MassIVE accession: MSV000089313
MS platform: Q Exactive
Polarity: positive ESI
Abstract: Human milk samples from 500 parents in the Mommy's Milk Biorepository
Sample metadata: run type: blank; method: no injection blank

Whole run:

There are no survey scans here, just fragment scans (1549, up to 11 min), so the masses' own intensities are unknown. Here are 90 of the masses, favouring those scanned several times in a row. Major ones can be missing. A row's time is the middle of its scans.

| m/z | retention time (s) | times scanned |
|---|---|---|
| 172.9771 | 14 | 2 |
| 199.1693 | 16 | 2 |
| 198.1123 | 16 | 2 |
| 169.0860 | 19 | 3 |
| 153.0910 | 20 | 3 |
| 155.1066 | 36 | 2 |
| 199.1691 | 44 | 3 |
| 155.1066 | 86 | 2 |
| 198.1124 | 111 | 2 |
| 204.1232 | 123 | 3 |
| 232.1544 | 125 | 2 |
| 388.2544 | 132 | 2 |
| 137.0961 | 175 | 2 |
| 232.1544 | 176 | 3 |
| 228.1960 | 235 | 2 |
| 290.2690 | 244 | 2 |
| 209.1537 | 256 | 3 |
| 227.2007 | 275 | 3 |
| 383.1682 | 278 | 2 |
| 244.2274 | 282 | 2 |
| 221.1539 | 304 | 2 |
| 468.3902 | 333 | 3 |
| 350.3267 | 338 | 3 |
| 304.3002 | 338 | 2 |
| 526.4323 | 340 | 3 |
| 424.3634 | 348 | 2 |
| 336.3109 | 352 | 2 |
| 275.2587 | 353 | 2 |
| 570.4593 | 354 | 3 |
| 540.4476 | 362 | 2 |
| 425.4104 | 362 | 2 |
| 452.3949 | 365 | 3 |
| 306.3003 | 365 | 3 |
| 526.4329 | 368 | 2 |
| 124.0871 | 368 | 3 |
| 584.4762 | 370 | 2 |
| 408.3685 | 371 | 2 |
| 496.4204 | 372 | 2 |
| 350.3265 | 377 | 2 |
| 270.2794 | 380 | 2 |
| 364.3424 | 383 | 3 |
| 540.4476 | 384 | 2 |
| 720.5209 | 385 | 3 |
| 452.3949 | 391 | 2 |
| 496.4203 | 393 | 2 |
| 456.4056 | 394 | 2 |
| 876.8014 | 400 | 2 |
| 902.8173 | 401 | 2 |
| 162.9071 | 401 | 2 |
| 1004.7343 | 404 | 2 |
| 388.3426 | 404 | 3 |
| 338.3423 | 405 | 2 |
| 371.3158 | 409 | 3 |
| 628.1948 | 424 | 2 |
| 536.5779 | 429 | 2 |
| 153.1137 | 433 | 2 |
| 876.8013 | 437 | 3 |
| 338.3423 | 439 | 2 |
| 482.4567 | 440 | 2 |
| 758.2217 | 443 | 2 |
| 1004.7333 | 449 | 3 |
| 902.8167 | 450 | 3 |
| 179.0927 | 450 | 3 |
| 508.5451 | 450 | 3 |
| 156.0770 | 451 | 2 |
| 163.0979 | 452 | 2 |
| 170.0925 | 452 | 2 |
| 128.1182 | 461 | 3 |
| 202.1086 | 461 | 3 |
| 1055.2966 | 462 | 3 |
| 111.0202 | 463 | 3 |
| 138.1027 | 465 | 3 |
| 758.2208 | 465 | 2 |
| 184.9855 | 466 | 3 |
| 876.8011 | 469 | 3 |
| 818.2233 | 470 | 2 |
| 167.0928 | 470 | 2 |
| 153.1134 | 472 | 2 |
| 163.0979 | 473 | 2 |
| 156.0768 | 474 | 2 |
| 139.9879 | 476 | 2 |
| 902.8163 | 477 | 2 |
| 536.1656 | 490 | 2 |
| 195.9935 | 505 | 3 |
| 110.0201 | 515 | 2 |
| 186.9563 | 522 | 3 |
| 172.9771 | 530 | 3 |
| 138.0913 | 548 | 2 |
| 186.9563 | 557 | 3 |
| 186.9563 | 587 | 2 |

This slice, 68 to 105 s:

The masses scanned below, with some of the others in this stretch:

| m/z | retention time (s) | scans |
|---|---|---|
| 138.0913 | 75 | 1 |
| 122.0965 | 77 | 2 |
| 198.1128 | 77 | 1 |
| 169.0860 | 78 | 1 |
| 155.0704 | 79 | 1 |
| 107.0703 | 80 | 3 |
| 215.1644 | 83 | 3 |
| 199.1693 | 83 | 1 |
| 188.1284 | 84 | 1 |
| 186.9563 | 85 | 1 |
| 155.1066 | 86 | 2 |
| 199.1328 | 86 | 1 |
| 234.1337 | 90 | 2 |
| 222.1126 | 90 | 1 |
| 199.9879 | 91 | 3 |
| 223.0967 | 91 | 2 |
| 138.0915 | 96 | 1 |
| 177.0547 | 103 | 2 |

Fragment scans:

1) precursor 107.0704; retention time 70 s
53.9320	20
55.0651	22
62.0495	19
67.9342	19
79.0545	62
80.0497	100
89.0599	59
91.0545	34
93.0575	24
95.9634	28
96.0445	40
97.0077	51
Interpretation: Likely formula C4H10O3 ([M+H]+, ion C4H11O3+). Some main peaks are unassigned, so the spectrum may be mixed.

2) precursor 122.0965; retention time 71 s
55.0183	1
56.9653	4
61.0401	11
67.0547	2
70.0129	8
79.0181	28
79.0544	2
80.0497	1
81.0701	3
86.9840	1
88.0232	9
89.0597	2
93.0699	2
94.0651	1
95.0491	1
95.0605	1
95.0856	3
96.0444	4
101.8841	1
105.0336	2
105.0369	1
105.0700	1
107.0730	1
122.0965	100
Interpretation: Ion formula probably C8H12N+. This spectrum alone may not be enough to confirm it.

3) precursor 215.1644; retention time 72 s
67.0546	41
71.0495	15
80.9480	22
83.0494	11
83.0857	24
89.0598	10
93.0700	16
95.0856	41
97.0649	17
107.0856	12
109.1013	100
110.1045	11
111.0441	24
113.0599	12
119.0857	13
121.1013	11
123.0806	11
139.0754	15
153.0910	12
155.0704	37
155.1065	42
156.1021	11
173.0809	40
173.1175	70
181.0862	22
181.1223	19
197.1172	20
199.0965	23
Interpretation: Likely formula C12H22O3 ([M+H]+, ion C12H23O3+). (p = 0.98).
Peak assignments: 181.1223 C11H17O2+ | 173.1175 C9H17O3+ (C3H6 lost) | 155.1065 C9H15O2+ (C3H8O lost) | 153.0910 C9H13O2+ | 121.1013 C9H13+ | 119.0857 C9H11+ | 113.0599 C6H9O2+ | 111.0441 C6H7O2+ | 109.1013 C8H13+ | 107.0856 C8H11+ | 97.0649 C6H9O+ | 95.0856 C7H11+ | 93.0700 C7H9+ | 83.0857 C6H11+ | 83.0494 C5H7O+ | 71.0495 C4H7O+ | 67.0546 C5H7+

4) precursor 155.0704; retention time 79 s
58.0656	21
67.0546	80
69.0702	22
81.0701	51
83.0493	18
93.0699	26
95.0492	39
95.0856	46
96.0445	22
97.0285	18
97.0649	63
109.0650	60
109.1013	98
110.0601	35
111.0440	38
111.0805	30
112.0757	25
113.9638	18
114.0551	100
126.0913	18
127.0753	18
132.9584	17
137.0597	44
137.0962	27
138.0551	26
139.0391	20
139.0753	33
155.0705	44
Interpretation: Likely formula C8H10O3 ([M+H]+, ion C8H11O3+). (p = 0.77).
Peak assignments: 155.0705 precursor | 139.0391 C7H7O3+ (CH4 lost) | 137.0597 C8H9O2+ (H2O lost) | 127.0753 C7H11O2+ (CO lost) | 111.0805 C7H11O+ (CO2 lost) | 111.0440 C6H7O2+ (C2H4O lost) | 109.0650 C7H9O+ (CH2O2 lost) | 97.0649 C6H9O+ (C2H2O2 lost) | 97.0285 C5H5O2+ (C3H6O lost) | 95.0492 C6H7O+ (C2H4O2 lost) | 93.0699 C7H9+ (CH2O3 lost) | 83.0493 C5H7O+ (C3H4O2 lost) | 81.0701 C6H9+ (C2H2O3 lost) | 69.0702 C5H9+ (C3H2O3 lost) | 67.0546 C5H7+ (C3H4O3 lost)

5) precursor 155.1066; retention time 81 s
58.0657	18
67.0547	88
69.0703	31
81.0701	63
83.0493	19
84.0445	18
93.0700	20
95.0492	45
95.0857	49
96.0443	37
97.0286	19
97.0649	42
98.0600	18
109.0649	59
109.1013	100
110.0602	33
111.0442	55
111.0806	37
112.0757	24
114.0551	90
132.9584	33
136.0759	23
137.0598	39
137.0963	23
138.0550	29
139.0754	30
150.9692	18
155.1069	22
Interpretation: Composition C9H15O2+; not identified further. (p = 1.00).
Structure candidates for C9H14O2 [M+H]+, most likely first: 5-pentyl-3H-furan-2-one, CCCCCC1=CCC(=O)O1 (10%) | 4-butyl-3-methylideneoxolan-2-one, C=C1C(=O)OCC1CCCC (4%) | something else (86%)
Peak assignments: 155.1069 precursor | 139.0754 C8H11O2+ (CH4 lost) | 137.0963 C9H13O+ (H2O lost) | 111.0806 C7H11O+ (C2H4O lost) | 111.0442 C6H7O2+ (C3H8 lost) | 109.1013 C8H13+ (CH2O2 lost) | 109.0649 C7H9O+ (C2H6O lost) | 97.0649 C6H9O+ (C3H6O lost) | 97.0286 C5H5O2+ (C4H10 lost) | 95.0857 C7H11+ (C2H4O2 lost) | 95.0492 C6H7O+ (C3H8O lost) | 93.0700 C7H9+ (C2H6O2 lost) | 83.0493 C5H7O+ (C4H8O lost) | 81.0701 C6H9+ (C3H6O2 lost) | 69.0703 C5H9+ (C4H6O2 lost) | 67.0547 C5H7+ (C4H8O2 lost)

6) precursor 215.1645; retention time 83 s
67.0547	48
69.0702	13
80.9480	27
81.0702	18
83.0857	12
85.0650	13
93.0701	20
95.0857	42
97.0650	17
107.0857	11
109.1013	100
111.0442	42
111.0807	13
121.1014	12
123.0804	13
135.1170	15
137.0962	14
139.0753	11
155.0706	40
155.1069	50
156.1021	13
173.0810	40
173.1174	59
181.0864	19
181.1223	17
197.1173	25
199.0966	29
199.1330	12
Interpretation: Likely formula C12H22O3 ([M+H]+, ion C12H23O3+). (p = 0.98).
Peak assignments: 199.1330 C11H19O3+ (CH4 lost) | 181.1223 C11H17O2+ | 173.1174 C9H17O3+ (C3H6 lost) | 155.1069 C9H15O2+ (C3H8O lost) | 137.0962 C9H13O+ | 135.1170 C10H15+ | 121.1014 C9H13+ | 111.0807 C7H11O+ | 111.0442 C6H7O2+ | 109.1013 C8H13+ | 107.0857 C8H11+ | 97.0650 C6H9O+ | 95.0857 C7H11+ | 93.0701 C7H9+ | 85.0650 C5H9O+ | 83.0857 C6H11+ | 81.0702 C6H9+ | 69.0702 C5H9+ | 67.0547 C5H7+

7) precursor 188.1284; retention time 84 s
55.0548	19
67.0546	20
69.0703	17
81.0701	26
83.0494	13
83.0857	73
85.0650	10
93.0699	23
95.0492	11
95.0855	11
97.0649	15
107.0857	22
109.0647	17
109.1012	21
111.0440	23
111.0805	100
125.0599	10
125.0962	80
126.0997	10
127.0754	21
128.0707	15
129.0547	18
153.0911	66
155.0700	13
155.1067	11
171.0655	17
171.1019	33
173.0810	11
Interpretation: Likely formula C9H14O3 ([M+NH4]+, ion C9H18NO3+). (p = 0.96).
Peak assignments: 171.1019 C9H15O3+ (NH3 lost) | 153.0911 C9H13O2+ (H2O + NH3 lost) | 129.0547 C6H9O3+ (C3H9N lost) | 127.0754 C7H11O2+ (C2H7NO lost) | 125.0962 C8H13O+ (CH5NO2 lost) | 125.0599 C7H9O2+ | 111.0805 C7H11O+ (C2H7NO2 lost) | 111.0440 C6H7O2+ | 109.1012 C8H13+ (CH5NO3 lost) | 109.0647 C7H9O+ | 107.0857 C8H11+ | 97.0649 C6H9O+ (C3H9NO2 lost) | 95.0855 C7H11+ (C2H7NO3 lost) | 95.0492 C6H7O+ | 93.0699 C7H9+ | 85.0650 C5H9O+ | 83.0857 C6H11+ | 83.0494 C5H7O+ | 81.0701 C6H9+ | 69.0703 C5H9+ | 67.0546 C5H7+ | 55.0548 C4H7+

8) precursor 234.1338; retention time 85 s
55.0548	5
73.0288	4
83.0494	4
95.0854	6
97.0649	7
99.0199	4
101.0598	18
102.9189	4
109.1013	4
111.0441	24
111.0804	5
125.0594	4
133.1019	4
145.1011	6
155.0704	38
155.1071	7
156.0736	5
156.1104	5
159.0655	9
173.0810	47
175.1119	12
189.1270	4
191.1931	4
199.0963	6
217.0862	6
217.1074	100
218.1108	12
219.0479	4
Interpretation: Composition C10H20NO5+; not identified further. (p = 1.00).
Peak assignments: 217.1074 C10H17O5+ (NH3 lost) | 199.0963 C10H15O4+ (H2O + NH3 lost) | 173.0810 C8H13O4+ (C2H7NO lost) | 159.0655 C7H11O4+ (C3H9NO lost) | 155.1071 C9H15O2+ (CH5NO3 lost) | 155.0704 C8H11O3+ | 125.0594 C7H9O2+ | 111.0804 C7H11O+ | 111.0441 C6H7O2+ | 109.1013 C8H13+ | 101.0598 C5H9O2+ | 97.0649 C6H9O+ | 95.0854 C7H11+ | 83.0494 C5H7O+ | 55.0548 C4H7+

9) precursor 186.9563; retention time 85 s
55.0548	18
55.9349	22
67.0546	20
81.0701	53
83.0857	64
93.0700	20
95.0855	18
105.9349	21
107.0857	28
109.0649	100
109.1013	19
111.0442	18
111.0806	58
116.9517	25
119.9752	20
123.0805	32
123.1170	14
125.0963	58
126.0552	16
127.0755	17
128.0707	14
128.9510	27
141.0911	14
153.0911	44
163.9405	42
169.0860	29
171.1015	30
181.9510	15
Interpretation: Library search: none. No confident formula.

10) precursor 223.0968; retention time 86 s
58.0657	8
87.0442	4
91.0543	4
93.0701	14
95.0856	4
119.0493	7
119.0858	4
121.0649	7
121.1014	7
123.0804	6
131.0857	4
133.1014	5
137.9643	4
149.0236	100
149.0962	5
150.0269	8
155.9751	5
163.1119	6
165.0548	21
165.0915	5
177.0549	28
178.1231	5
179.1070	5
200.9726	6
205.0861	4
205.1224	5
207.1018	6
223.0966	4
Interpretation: Composition C12H15O4+; not identified further. (p = 1.00).
Peak assignments: 223.0966 precursor | 179.1070 C11H15O2+ (CO2 lost) | 177.0549 C10H9O3+ (C2H6O lost) | 165.0915 C10H13O2+ (C2H2O2 lost) | 165.0548 C9H9O3+ (C3H6O lost) | 149.0962 C10H13O+ (C2H2O3 lost) | 149.0236 C8H5O3+ (C4H10O lost) | 133.1014 C10H13+ (C2H2O4 lost) | 123.0804 C8H11O+ | 121.1014 C9H13+ | 121.0649 C8H9O+ | 119.0858 C9H11+ | 119.0493 C8H7O+ | 95.0856 C7H11+ | 93.0701 C7H9+ | 91.0543 C7H7+ | 87.0442 C4H7O2+

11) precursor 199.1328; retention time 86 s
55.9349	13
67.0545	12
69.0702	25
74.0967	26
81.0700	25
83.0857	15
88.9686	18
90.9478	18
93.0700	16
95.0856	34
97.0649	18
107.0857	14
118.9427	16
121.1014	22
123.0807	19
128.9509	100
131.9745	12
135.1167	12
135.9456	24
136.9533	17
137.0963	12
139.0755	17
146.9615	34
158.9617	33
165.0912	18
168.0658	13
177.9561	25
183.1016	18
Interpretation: Ion formula probably C11H19O3+. Another ion of the same compound would help confirm this. Some main peaks are unassigned, so the spectrum may be mixed.

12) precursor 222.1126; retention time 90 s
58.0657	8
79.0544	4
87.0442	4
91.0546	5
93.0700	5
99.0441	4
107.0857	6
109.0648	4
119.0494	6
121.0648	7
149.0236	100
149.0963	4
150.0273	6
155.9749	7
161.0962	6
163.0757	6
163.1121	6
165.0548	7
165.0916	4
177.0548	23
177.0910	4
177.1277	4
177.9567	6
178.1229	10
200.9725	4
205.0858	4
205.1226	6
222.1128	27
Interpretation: Composition C12H16NO3+; not identified further. (p = 1.00).
Structure candidates for C12H16NO3 [M]+, most likely first: C[N+](C)(C)CC(=O)c1ccc(C(=O)O)cc1 (in silico) (10%) | [2-(1,3-benzodioxol-5-yl)-2-oxoethyl]-trimethylazanium, C[N+](C)(C)CC(=O)c1ccc2c(c1)OCO2 (3%) | something else (87%)
Peak assignments: 222.1128 precursor | 178.1229 C11H16NO+ (CO2 lost) | 177.0548 C10H9O3+ (C2H7N lost) | 165.0548 C9H9O3+ (C3H7N lost) | 163.1121 C11H15O+ (CHNO2 lost) | 163.0757 C10H11O2+ (C2H5NO lost) | 161.0962 C11H13O+ (CH3NO2 lost) | 149.0963 C10H13O+ (C2H3NO2 lost) | 149.0236 C8H5O3+ (C4H11N lost) | 121.0648 C8H9O+ | 119.0494 C8H7O+ | 107.0857 C8H11+ | 99.0441 C5H7O2+ | 93.0700 C7H9+ | 91.0546 C7H7+ | 87.0442 C4H7O2+ | 79.0544 C6H7+ | 58.0657 C3H8N+

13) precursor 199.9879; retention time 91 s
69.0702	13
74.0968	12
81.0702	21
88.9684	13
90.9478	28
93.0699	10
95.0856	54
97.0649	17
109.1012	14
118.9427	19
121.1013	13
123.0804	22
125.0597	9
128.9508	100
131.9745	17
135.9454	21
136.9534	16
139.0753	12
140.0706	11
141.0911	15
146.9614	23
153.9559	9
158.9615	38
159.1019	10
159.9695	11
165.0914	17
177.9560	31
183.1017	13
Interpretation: Likely iron adduct ion: FeC5H8N2O3+. (p = 0.94)

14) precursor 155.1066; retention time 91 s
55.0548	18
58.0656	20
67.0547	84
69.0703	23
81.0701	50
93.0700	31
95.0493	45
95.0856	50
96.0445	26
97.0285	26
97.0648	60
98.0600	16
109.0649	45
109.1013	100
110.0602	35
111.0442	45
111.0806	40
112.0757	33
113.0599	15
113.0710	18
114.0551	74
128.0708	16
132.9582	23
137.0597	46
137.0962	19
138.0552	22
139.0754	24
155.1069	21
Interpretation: Likely formula C9H14O2 ([M+H]+, ion C9H15O2+). (p = 0.94).
Peak assignments: 155.1069 precursor | 139.0754 C8H11O2+ (CH4 lost) | 137.0962 C9H13O+ (H2O lost) | 113.0599 C6H9O2+ (C3H6 lost) | 111.0806 C7H11O+ (C2H4O lost) | 111.0442 C6H7O2+ (C3H8 lost) | 109.1013 C8H13+ (CH2O2 lost) | 109.0649 C7H9O+ (C2H6O lost) | 97.0648 C6H9O+ (C3H6O lost) | 97.0285 C5H5O2+ (C4H10 lost) | 95.0856 C7H11+ (C2H4O2 lost) | 95.0493 C6H7O+ (C3H8O lost) | 93.0700 C7H9+ (C2H6O2 lost) | 81.0701 C6H9+ (C3H6O2 lost) | 69.0703 C5H9+ (C4H6O2 lost) | 67.0547 C5H7+ (C4H8O2 lost) | 55.0548 C4H7+

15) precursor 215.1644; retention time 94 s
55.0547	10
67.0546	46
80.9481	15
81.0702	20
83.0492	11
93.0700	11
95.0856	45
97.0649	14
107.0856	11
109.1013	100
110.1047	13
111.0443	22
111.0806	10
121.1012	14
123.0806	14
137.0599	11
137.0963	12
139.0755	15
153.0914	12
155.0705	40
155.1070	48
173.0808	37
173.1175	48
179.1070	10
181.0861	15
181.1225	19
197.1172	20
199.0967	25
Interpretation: Likely formula C12H22O3 ([M+H]+, ion C12H23O3+). (p = 0.98).
Peak assignments: 181.1225 C11H17O2+ | 173.1175 C9H17O3+ (C3H6 lost) | 155.1070 C9H15O2+ (C3H8O lost) | 153.0914 C9H13O2+ | 137.0963 C9H13O+ | 121.1012 C9H13+ | 111.0806 C7H11O+ | 111.0443 C6H7O2+ | 109.1013 C8H13+ | 107.0856 C8H11+ | 97.0649 C6H9O+ | 95.0856 C7H11+ | 93.0700 C7H9+ | 83.0492 C5H7O+ | 81.0702 C6H9+ | 67.0546 C5H7+ | 55.0547 C4H7+

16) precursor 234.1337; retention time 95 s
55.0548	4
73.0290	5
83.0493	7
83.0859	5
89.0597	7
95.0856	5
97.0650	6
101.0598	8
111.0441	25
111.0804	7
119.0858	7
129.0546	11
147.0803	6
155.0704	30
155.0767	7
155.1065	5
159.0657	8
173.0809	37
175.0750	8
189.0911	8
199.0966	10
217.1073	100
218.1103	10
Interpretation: Composition C10H20NO5+; not identified further. (p = 1.00).
Peak assignments: 217.1073 C10H17O5+ (NH3 lost) | 199.0966 C10H15O4+ (H2O + NH3 lost) | 173.0809 C8H13O4+ (C2H7NO lost) | 159.0657 C7H11O4+ (C3H9NO lost) | 155.1065 C9H15O2+ (CH5NO3 lost) | 155.0704 C8H11O3+ | 129.0546 C6H9O3+ | 119.0858 C9H11+ | 111.0804 C7H11O+ | 111.0441 C6H7O2+ | 101.0598 C5H9O2+ | 97.0650 C6H9O+ | 95.0856 C7H11+ | 89.0597 C4H9O2+ | 83.0859 C6H11+ | 83.0493 C5H7O+ | 73.0290 C3H5O2+

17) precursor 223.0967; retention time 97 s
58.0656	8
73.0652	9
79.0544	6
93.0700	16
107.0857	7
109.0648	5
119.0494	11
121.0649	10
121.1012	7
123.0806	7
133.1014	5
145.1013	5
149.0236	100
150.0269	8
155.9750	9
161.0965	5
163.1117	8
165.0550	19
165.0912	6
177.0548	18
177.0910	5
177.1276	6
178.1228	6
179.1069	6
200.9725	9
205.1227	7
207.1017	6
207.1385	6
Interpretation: Likely formula C12H14O4 ([M+H]+, ion C12H15O4+). (p = 1.00).
Structure candidates for C12H14O4 [M+H]+, most likely first: Diethyl phthalate, CCOC(=O)c1ccccc1C(=O)OCC (44%) | Monobutyl phthalate, CCCCOC(=O)c1ccccc1C(=O)O (12%) | something else (44%)
Peak assignments: 179.1069 C11H15O2+ (CO2 lost) | 177.0910 C11H13O2+ (CH2O2 lost) | 177.0548 C10H9O3+ (C2H6O lost) | 165.0912 C10H13O2+ (C2H2O2 lost) | 165.0550 C9H9O3+ (C3H6O lost) | 161.0965 C11H13O+ (CH2O3 lost) | 149.0236 C8H5O3+ (C4H10O lost) | 145.1013 C11H13+ (CH2O4 lost) | 133.1014 C10H13+ (C2H2O4 lost) | 123.0806 C8H11O+ | 121.1012 C9H13+ | 121.0649 C8H9O+ | 119.0494 C8H7O+ | 109.0648 C7H9O+ | 107.0857 C8H11+ | 93.0700 C7H9+ | 79.0544 C6H7+ | 73.0652 C4H9O+

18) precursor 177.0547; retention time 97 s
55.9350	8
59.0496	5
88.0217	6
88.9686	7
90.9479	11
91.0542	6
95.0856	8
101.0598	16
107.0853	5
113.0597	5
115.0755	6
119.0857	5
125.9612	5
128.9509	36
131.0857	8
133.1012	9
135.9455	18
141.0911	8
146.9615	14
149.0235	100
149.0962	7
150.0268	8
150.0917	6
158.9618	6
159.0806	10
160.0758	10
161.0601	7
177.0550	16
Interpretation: Likely formula C10H8O3 ([M+H]+, ion C10H9O3+). (p = 0.75).
Peak assignments: 177.0550 precursor | 149.0235 C8H5O3+ (C2H4 lost) | 91.0542 C7H7+ (C3H2O3 lost)

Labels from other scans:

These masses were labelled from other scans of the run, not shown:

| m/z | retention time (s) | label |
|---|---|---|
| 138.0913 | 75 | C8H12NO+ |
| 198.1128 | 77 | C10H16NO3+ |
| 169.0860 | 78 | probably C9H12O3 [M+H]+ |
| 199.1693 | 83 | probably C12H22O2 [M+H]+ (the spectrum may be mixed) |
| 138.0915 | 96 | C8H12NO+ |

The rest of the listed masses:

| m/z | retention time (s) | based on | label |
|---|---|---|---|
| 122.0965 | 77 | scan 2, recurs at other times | tentatively C8H12N+ (perhaps background, or a peak's tail) |
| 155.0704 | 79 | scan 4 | probably C8H10O3 [M+H]+ |
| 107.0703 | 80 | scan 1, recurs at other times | probably C4H10O3 [M+H]+ (the spectrum may be mixed) (perhaps background, or a peak's tail) |
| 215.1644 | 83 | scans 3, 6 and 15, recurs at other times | probably C12H22O3 [M+H]+ (perhaps background, or a peak's tail) |
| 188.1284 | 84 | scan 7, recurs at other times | probably C9H14O3 [M+NH4]+ (perhaps background, or a peak's tail) |
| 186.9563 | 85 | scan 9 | unknown |
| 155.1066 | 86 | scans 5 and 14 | probably C9H14O2 [M+H]+ |
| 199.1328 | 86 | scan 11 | tentatively C11H19O3+ (the spectrum may be mixed) |
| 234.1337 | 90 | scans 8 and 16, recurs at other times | C10H20NO5+ (perhaps background, or a peak's tail) |
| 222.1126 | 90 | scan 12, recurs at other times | C12H16NO3+ (perhaps background, or a peak's tail) |
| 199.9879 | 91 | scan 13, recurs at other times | probably an iron adduct ion (perhaps background, or a peak's tail) |
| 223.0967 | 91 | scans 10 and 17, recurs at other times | probably C12H14O4 [M+H]+ (perhaps background, or a peak's tail) |
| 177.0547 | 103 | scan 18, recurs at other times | probably C10H8O3 [M+H]+ (perhaps background, or a peak's tail) |